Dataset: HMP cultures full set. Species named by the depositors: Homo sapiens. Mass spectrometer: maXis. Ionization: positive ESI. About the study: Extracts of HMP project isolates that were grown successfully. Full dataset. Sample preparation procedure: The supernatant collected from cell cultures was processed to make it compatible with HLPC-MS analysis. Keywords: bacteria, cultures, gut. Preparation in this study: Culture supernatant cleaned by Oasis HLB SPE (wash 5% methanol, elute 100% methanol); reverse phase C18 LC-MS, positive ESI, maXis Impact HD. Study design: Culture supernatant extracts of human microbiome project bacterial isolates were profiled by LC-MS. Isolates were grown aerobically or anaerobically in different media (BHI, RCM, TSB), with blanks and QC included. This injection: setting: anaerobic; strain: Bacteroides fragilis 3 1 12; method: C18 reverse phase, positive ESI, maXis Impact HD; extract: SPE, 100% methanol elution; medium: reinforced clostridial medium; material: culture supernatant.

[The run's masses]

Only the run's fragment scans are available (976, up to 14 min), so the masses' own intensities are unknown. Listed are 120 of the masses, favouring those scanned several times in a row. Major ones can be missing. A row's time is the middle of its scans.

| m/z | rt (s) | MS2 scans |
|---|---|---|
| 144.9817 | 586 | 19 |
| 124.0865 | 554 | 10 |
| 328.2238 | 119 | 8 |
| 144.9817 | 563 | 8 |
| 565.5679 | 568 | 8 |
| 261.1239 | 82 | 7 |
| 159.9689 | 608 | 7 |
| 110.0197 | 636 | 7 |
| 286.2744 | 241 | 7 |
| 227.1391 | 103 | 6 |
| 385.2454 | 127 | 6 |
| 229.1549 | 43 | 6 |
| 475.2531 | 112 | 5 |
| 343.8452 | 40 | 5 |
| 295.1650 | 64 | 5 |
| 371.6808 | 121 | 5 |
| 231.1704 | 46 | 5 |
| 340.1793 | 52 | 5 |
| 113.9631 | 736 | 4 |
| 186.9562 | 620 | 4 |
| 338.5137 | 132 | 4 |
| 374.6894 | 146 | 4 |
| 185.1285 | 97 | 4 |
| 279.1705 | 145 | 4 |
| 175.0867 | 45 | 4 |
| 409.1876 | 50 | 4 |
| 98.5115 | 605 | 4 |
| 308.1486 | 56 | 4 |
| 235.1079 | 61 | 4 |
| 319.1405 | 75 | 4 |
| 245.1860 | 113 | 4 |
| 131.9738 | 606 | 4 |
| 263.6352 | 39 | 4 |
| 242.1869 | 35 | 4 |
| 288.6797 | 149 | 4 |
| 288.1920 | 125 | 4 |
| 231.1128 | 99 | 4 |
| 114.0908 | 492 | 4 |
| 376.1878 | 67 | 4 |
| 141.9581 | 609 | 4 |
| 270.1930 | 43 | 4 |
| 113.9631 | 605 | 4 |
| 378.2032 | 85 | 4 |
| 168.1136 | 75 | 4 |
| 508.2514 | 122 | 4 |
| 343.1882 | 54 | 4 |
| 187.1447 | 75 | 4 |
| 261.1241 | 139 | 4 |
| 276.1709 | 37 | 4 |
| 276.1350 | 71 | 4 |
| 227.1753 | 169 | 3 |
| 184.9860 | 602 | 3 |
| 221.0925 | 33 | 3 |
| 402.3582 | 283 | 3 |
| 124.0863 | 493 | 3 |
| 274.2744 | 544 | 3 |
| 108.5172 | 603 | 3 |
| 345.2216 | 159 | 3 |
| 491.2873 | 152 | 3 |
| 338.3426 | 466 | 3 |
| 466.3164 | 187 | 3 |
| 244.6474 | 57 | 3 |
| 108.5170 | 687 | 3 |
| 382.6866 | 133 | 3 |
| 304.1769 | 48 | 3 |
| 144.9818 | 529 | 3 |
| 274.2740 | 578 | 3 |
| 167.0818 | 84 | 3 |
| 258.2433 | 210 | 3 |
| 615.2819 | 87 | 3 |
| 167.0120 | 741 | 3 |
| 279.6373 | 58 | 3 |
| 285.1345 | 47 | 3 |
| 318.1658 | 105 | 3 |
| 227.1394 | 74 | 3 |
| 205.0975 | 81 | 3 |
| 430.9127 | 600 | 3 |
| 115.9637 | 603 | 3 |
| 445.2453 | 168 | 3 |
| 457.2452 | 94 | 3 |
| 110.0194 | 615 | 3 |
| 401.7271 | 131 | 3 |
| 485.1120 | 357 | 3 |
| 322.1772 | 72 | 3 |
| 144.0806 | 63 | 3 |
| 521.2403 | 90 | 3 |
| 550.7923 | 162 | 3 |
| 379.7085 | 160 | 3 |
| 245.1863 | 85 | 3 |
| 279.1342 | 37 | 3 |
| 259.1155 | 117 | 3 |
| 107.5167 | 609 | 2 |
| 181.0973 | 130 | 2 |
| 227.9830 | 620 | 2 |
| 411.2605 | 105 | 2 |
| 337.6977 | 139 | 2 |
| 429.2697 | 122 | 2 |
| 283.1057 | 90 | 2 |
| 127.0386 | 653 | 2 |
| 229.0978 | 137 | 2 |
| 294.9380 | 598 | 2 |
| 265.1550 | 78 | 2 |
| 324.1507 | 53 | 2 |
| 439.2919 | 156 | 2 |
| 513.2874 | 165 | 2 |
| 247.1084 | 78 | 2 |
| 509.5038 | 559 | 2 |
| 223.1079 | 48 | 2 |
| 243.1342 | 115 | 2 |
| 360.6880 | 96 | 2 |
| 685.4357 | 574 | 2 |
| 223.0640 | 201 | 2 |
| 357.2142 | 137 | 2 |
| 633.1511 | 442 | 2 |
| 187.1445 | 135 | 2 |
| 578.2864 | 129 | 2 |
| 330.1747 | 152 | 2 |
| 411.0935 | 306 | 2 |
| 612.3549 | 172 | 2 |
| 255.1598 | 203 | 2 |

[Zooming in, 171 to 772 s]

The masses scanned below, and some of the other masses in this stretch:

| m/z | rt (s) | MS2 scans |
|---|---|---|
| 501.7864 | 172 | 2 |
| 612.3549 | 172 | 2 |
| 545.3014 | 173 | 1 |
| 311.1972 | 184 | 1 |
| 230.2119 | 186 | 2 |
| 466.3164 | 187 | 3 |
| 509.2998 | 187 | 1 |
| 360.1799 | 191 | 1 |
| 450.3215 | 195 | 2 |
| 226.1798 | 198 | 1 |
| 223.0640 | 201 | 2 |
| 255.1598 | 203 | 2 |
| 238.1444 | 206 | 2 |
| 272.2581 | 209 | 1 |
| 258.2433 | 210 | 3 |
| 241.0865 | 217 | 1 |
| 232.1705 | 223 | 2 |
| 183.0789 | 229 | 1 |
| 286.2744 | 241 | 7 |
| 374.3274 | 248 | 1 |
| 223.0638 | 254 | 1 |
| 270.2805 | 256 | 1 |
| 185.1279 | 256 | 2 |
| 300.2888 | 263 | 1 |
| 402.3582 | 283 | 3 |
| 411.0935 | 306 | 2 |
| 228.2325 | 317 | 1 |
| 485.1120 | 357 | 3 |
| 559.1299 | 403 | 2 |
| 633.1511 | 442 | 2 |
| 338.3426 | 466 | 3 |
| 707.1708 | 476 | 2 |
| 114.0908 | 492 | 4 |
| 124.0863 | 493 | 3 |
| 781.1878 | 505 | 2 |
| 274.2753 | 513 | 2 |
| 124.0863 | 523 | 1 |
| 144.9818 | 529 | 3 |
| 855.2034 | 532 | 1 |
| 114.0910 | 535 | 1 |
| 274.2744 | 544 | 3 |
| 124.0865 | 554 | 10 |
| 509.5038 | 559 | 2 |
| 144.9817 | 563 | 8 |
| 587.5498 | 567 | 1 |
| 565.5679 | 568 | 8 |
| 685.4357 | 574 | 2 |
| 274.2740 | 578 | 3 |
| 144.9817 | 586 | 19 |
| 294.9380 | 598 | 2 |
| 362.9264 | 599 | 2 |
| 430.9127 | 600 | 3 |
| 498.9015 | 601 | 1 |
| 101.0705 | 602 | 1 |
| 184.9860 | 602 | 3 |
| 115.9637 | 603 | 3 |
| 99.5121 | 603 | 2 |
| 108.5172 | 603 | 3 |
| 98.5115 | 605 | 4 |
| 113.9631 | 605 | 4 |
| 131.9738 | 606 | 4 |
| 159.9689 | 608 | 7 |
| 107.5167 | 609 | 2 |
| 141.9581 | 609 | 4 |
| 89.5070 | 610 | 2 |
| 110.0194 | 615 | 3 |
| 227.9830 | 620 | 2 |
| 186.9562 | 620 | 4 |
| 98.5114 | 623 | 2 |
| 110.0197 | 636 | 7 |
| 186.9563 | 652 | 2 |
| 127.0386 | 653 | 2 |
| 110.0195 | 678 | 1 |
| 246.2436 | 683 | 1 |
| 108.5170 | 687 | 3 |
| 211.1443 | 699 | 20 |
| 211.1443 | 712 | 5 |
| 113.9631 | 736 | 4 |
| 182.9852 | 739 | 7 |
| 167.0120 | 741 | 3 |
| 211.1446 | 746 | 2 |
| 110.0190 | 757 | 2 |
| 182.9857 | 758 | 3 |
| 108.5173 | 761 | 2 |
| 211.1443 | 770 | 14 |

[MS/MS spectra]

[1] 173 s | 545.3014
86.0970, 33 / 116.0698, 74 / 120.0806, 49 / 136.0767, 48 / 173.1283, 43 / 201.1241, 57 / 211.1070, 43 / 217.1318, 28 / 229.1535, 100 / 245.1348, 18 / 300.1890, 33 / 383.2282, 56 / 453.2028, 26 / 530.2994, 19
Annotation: By mass alone: 120.0806 C8H10N+, 116.0698 C5H10NO2+, 86.0970 C5H12N+. No formula scored well. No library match.

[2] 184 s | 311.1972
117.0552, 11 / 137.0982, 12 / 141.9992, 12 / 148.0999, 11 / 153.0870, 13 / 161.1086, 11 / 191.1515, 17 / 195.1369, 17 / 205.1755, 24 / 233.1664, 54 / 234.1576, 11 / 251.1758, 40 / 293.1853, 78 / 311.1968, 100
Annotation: Neutral losses: H2O to 293.1853, C2H4O2 to 251.1758. No formula scored well. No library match.

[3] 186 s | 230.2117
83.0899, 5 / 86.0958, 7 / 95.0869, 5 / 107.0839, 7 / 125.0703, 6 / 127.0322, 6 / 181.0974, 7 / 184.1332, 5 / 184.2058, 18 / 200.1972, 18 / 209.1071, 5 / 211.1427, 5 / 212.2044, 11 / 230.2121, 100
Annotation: Likely formula C13H27NO2 ([M+H]+, ion C13H28NO2+).

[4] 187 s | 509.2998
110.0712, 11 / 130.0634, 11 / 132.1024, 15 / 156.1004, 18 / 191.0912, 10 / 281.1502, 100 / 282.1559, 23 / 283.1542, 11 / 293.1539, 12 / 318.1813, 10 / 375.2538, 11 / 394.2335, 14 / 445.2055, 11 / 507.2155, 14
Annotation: By mass alone: 132.1024 C6H14NO2+. No formula scored well. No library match.

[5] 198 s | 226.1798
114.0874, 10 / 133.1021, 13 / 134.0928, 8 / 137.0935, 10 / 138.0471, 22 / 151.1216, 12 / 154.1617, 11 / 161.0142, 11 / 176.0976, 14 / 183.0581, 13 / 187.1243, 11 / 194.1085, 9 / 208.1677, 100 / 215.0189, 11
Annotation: Tentative composition C13H24NO2+. Much of the strong signal is not assigned to this ion.

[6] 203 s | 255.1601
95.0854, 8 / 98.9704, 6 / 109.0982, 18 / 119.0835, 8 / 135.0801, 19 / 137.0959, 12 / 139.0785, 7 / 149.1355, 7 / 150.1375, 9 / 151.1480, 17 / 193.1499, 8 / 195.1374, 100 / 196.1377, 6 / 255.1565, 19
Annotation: Tentative composition C14H23O4+. A better scan would help confirm this.
Peak assignments: 95.0854 C7H11+ | 135.0801 C9H11O+ | 137.0959 C9H13O+ | 151.1480 C11H19+ | 195.1374 C12H19O2+ | 255.1565 precursor

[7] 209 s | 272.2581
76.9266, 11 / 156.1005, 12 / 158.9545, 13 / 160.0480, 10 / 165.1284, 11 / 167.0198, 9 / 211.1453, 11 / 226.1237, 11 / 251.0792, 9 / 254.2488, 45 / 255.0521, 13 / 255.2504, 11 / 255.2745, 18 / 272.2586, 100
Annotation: Ion formula C16H34NO2+; adduct and structure open.

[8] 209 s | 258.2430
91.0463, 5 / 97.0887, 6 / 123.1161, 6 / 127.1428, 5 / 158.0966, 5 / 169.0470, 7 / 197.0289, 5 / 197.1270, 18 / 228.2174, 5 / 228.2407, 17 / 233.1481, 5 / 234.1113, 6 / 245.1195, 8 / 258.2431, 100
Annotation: Tentative composition C15H32NO2+.

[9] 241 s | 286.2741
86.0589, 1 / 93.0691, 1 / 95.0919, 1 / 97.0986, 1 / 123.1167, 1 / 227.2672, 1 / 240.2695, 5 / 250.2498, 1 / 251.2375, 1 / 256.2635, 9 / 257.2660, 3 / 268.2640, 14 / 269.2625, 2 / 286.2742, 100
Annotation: Likely formula C17H35NO2 ([M+H]+, ion C17H36NO2+).
Peak assignments: 86.0589 C4H8NO+ | 93.0691 C7H9+ | 123.1167 C9H15+ | 240.2695 C16H34N+ | 251.2375 C17H31O+ | 256.2635 C16H34NO+ | 268.2640 C17H34NO+ | 286.2742 precursor
Structure candidates for C17H35NO2 [M+H]+, most likely first: 3-dehydro-15-methylhexadecasphinganine, CC(C)CCCCCCCCCCCC(=O)C(N)CO, p=0.15 | 2-amino-1-hydroxyheptadecan-3-one, CCCCCCCCCCCCCCC(=O)C(N)CO, p=0.07 | not listed, p=0.78

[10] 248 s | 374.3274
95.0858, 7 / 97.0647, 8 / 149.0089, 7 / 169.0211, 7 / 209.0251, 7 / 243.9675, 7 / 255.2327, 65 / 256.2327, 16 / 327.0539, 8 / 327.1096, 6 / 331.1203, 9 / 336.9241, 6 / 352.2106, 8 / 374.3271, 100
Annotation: Tentative composition C21H44NO4+. A better scan would help confirm this.
Peak assignments: 95.0858 C7H11+ | 97.0647 C6H9O+ | 255.2327 C16H31O2+ | 374.3271 precursor

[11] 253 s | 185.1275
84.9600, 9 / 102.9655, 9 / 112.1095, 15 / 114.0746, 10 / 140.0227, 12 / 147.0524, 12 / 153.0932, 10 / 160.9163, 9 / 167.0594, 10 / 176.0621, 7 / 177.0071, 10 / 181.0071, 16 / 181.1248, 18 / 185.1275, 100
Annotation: Tentative composition C9H17N2O2+. A better scan would help confirm this.

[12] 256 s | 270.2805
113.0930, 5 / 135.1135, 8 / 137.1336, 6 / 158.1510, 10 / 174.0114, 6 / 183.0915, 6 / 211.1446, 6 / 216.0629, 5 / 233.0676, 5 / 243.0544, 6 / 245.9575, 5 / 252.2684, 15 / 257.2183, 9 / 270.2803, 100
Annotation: Tentative composition C17H36NO+. A better scan would help confirm this.

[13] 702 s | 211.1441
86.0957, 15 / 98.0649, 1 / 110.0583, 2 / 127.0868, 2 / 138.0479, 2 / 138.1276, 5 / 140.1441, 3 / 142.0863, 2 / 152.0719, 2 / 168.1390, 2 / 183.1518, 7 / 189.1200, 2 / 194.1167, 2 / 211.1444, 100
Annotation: Likely formula C11H18N2O2 ([M+H]+, ion C11H19N2O2+).
Peak assignments: 86.0957 C5H12N+ | 127.0868 C6H11N2O+ | 138.1276 C9H16N+ | 140.1441 C9H18N+ | 142.0863 C7H12NO2+ | 168.1390 C10H18NO+ | 194.1167 C11H16NO2+ | 211.1444 precursor
Structure candidates for C11H18N2O2 [M+H]+, most likely first: Cyclo(proline-leucine), CC(C)CC1NC(=O)C2CCCN2C1=O, p=0.21 | not listed, p=0.79

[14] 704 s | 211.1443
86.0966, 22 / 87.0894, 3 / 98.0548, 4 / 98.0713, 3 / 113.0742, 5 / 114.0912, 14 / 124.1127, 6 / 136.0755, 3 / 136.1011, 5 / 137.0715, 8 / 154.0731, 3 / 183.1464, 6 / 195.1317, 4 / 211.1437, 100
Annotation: [M+H]+ of C11H18N2O2; a weak lead is Cyclo(proline-leucine), CC(C)CC1NC(=O)C2CCCN2C1=O or something close to it.
Peak assignments: 86.0966 C5H12N+ | 114.0912 C6H12NO+ | 124.1127 C8H14N+ | 136.0755 C8H10NO+ | 137.0715 C7H9N2O+ | 154.0731 C7H10N2O2+• | 211.1437 precursor
Structure candidates for C11H18N2O2 [M+H]+, most likely first: Cyclo(proline-leucine), CC(C)CC1NC(=O)C2CCCN2C1=O, p=0.34 | CCCCC1NC(=O)C2CCCN2C1=O, p=0.07 | not listed, p=0.59

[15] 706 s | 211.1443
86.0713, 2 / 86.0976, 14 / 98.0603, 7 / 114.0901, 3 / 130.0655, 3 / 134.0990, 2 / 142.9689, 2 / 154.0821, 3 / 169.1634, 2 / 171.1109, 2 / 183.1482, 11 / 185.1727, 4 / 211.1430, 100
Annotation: Likely formula C11H18N2O2 ([M+H]+, ion C11H19N2O2+).

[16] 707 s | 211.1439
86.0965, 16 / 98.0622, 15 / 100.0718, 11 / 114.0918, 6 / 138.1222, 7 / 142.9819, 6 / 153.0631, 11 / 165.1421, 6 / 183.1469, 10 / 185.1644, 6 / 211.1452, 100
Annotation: [M+H]+ of C11H18N2O2; a weak lead is Cyclo(proline-leucine), CC(C)CC1NC(=O)C2CCCN2C1=O or something close to it.

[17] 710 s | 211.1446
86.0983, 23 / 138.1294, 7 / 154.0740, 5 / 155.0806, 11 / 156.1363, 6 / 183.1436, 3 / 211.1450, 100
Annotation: Ion formula C11H19N2O2+; adduct and structure open.

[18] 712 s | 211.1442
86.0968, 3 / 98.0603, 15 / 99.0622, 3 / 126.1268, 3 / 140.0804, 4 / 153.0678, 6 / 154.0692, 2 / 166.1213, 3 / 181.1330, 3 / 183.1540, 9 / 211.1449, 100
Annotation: [M+H]+ of C11H18N2O2; a weak lead is Cyclo(proline-leucine), CC(C)CC1NC(=O)C2CCCN2C1=O or something close to it. Class: Carboxylic acids and derivatives.
Peak assignments: 86.0968 C5H12N+ | 98.0603 C5H8NO+ | 126.1268 C8H16N+ | 166.1213 C10H16NO+ | 181.1330 C10H17N2O+ | 211.1449 precursor

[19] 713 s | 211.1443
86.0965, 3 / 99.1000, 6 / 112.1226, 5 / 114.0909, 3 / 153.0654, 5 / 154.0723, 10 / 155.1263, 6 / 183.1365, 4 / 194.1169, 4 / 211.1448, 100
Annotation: Likely Cyclo(proline-leucine), CC(C)CC1NC(=O)C2CCCN2C1=O or a close isomer (C11H18N2O2, [M+H]+).
Peak assignments: 86.0965 C5H12N+ | 114.0909 C6H12NO+ | 153.0654 C7H9N2O2+ | 154.0723 C7H10N2O2+• | 194.1169 C11H16NO2+ | 211.1448 precursor

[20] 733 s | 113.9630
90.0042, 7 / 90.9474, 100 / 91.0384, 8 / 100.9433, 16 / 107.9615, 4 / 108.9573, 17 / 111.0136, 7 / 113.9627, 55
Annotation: Reads as inorganic or metal-containing ion.

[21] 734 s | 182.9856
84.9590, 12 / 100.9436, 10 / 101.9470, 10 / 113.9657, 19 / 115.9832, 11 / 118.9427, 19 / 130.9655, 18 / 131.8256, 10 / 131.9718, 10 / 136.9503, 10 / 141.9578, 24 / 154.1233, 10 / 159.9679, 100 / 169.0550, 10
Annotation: Reads as inorganic or metal-containing ion. A better scan would help confirm this.

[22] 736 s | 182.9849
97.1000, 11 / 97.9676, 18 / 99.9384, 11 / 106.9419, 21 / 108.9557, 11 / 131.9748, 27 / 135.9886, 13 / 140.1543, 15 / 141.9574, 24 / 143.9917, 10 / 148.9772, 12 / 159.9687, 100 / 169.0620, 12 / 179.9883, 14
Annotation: Reads as inorganic or metal-containing ion. A better scan would help confirm this.

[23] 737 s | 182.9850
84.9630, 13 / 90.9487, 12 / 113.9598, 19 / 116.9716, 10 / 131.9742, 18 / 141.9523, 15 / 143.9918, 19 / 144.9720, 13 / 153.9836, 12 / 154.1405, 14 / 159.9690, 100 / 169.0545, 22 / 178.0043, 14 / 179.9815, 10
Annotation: Reads as inorganic or metal-containing ion. A better scan would help confirm this.

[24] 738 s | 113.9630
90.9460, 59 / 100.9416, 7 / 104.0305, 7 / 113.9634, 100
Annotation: Probably not a sample metabolite as such: iron adduct ion, FeC2H4NO+. A better scan would help confirm this.

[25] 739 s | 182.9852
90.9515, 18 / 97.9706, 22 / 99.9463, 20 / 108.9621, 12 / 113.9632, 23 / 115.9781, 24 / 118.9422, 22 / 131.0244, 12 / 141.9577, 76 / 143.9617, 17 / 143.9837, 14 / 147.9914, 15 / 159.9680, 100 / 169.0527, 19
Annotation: Reads as inorganic or metal-containing ion. A better scan would help confirm this.

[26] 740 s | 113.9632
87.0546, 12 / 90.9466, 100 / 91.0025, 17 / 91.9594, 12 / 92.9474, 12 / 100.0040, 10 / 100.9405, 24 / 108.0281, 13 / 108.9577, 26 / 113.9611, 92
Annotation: Reads as inorganic or metal-containing ion.

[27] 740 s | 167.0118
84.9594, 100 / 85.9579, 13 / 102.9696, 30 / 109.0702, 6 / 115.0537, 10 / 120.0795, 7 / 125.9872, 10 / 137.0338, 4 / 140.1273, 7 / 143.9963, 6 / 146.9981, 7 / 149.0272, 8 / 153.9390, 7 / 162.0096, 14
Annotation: Reads as inorganic or metal-containing ion. A better scan would help confirm this.

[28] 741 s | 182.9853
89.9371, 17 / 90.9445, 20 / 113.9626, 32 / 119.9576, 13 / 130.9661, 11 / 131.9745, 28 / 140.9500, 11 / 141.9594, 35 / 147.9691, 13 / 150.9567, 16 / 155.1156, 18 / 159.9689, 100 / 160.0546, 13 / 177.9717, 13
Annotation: Reads as inorganic or metal-containing ion. A better scan would help confirm this.

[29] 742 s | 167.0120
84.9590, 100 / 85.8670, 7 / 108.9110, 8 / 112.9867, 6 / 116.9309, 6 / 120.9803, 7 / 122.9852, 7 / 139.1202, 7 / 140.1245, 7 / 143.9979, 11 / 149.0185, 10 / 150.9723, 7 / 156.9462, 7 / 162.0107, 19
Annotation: Reads as inorganic or metal-containing ion.

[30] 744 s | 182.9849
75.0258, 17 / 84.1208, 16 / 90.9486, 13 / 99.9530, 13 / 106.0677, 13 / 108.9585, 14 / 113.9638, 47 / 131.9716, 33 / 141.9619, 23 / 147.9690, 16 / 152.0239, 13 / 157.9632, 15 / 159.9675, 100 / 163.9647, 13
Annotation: Reads as inorganic or metal-containing ion. A better scan would help confirm this.

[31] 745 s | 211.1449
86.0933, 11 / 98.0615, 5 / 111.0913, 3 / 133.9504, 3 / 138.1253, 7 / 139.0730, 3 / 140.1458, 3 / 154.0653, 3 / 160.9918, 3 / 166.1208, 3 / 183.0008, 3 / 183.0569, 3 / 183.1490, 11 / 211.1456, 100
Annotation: Neutral losses: CO to 183.1490. By mass alone: 111.0913 C6H11N2+. No formula scored well. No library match.

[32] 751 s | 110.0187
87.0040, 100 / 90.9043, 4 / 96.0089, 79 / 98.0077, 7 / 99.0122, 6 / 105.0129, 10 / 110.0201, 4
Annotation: Reads as inorganic or metal-containing ion. A better scan would help confirm this.

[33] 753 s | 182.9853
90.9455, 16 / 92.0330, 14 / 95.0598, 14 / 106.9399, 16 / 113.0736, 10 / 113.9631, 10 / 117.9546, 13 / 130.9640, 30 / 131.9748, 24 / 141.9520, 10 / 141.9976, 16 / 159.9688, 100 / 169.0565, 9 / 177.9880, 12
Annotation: Reads as inorganic or metal-containing ion. A better scan would help confirm this.

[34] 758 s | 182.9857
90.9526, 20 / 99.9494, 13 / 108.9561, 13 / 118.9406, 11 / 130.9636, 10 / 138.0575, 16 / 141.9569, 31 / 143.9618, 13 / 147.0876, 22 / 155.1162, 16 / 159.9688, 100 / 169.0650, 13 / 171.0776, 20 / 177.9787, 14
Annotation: Reads as inorganic or metal-containing ion. A better scan would help confirm this.

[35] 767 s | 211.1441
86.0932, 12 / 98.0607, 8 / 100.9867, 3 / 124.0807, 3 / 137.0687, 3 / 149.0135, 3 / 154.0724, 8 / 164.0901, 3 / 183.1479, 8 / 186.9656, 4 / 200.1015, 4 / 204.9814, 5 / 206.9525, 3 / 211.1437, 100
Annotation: Ion formula C11H19N2O2+; adduct and structure open.

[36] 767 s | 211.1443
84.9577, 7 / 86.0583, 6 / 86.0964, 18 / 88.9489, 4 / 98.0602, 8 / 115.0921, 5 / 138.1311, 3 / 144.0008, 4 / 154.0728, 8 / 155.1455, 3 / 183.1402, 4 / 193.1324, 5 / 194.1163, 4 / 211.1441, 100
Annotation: Ion formula C11H19N2O2+; adduct and structure open.

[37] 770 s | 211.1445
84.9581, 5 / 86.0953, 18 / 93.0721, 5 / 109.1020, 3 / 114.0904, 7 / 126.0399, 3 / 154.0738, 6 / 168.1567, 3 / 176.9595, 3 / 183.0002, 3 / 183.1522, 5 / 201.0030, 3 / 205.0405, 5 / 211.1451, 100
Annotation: [M+H]+ of C11H18N2O2; a weak lead is Cyclo(proline-leucine), CC(C)CC1NC(=O)C2CCCN2C1=O or something close to it.

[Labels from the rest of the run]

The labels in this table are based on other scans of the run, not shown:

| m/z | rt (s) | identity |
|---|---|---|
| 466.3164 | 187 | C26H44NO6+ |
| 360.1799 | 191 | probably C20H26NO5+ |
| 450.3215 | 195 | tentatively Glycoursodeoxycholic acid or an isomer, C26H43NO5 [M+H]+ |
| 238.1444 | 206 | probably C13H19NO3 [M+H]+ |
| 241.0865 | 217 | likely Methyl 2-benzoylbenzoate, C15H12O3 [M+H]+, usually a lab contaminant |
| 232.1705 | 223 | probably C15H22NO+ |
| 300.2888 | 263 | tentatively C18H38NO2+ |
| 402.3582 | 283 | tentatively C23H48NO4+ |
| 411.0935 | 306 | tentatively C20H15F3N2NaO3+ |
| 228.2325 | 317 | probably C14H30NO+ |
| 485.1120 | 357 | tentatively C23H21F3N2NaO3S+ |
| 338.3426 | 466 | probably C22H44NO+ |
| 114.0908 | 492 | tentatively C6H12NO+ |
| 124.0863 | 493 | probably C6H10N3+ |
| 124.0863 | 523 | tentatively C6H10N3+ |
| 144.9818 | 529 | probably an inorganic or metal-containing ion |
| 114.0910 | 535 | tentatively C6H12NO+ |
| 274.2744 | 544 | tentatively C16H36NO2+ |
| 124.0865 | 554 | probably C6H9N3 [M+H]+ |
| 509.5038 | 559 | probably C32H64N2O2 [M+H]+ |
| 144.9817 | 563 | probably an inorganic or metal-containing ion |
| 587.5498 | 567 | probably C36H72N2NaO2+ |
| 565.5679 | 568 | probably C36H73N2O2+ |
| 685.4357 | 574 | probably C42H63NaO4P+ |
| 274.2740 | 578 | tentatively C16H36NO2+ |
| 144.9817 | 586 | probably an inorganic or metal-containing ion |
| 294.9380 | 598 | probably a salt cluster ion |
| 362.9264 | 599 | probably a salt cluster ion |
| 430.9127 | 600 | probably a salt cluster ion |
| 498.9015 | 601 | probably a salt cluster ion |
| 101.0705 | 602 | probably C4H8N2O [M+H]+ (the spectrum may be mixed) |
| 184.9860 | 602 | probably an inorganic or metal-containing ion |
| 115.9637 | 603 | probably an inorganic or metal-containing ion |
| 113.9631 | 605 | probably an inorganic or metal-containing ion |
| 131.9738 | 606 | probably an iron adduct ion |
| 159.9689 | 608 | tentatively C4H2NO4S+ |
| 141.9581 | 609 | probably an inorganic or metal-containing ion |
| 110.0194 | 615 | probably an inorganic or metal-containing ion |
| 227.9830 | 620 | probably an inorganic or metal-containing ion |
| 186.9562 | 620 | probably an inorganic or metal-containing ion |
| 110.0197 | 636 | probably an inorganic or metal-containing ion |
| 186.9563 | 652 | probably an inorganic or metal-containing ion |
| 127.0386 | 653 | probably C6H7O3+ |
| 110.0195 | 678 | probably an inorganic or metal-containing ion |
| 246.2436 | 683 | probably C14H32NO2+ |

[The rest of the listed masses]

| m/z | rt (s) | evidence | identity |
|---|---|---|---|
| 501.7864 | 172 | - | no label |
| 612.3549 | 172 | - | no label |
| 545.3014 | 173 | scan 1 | no label |
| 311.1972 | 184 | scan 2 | no label |
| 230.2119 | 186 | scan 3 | probably C13H27NO2 [M+H]+ |
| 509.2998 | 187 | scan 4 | no label |
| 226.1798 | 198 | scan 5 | tentatively C13H24NO2+ (the spectrum may be mixed) |
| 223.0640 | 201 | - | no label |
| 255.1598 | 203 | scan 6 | tentatively C14H23O4+ |
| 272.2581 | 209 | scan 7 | probably C16H34NO2+ |
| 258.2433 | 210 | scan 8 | tentatively C15H32NO2+ |
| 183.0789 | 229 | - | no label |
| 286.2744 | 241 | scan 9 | probably C17H35NO2 [M+H]+ |
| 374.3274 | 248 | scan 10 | tentatively C21H44NO4+ |
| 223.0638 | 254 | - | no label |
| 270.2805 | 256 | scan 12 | tentatively C17H36NO+ |
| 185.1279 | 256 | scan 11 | tentatively C9H17N2O2+ |
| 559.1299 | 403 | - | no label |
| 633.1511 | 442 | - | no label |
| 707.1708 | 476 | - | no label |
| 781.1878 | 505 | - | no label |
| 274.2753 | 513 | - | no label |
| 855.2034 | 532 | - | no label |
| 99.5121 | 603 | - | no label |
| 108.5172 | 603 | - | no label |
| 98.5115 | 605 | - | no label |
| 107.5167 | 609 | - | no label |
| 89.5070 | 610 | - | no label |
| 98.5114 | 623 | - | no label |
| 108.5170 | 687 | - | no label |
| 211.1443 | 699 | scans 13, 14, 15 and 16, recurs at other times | tentatively Cyclo(proline-leucine) or an isomer, C11H18N2O2 [M+H]+ (perhaps background, or a peak's tail) |
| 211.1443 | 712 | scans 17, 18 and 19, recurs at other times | likely Cyclo(proline-leucine) or an isomer, C11H18N2O2 [M+H]+ (perhaps background, or a peak's tail) |
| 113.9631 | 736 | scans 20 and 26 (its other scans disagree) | probably an inorganic or metal-containing ion |
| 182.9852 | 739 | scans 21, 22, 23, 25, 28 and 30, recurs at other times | probably an inorganic or metal-containing ion (perhaps background, or a peak's tail) |
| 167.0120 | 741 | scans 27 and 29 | probably an inorganic or metal-containing ion |
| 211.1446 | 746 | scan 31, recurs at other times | no label (perhaps background, or a peak's tail) |
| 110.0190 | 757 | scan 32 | probably an inorganic or metal-containing ion |
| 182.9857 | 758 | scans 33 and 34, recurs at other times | probably an inorganic or metal-containing ion (perhaps background, or a peak's tail) |
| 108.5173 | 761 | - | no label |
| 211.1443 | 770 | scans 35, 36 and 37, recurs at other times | tentatively Cyclo(proline-leucine) or an isomer, C11H18N2O2 [M+H]+ (perhaps background, or a peak's tail) |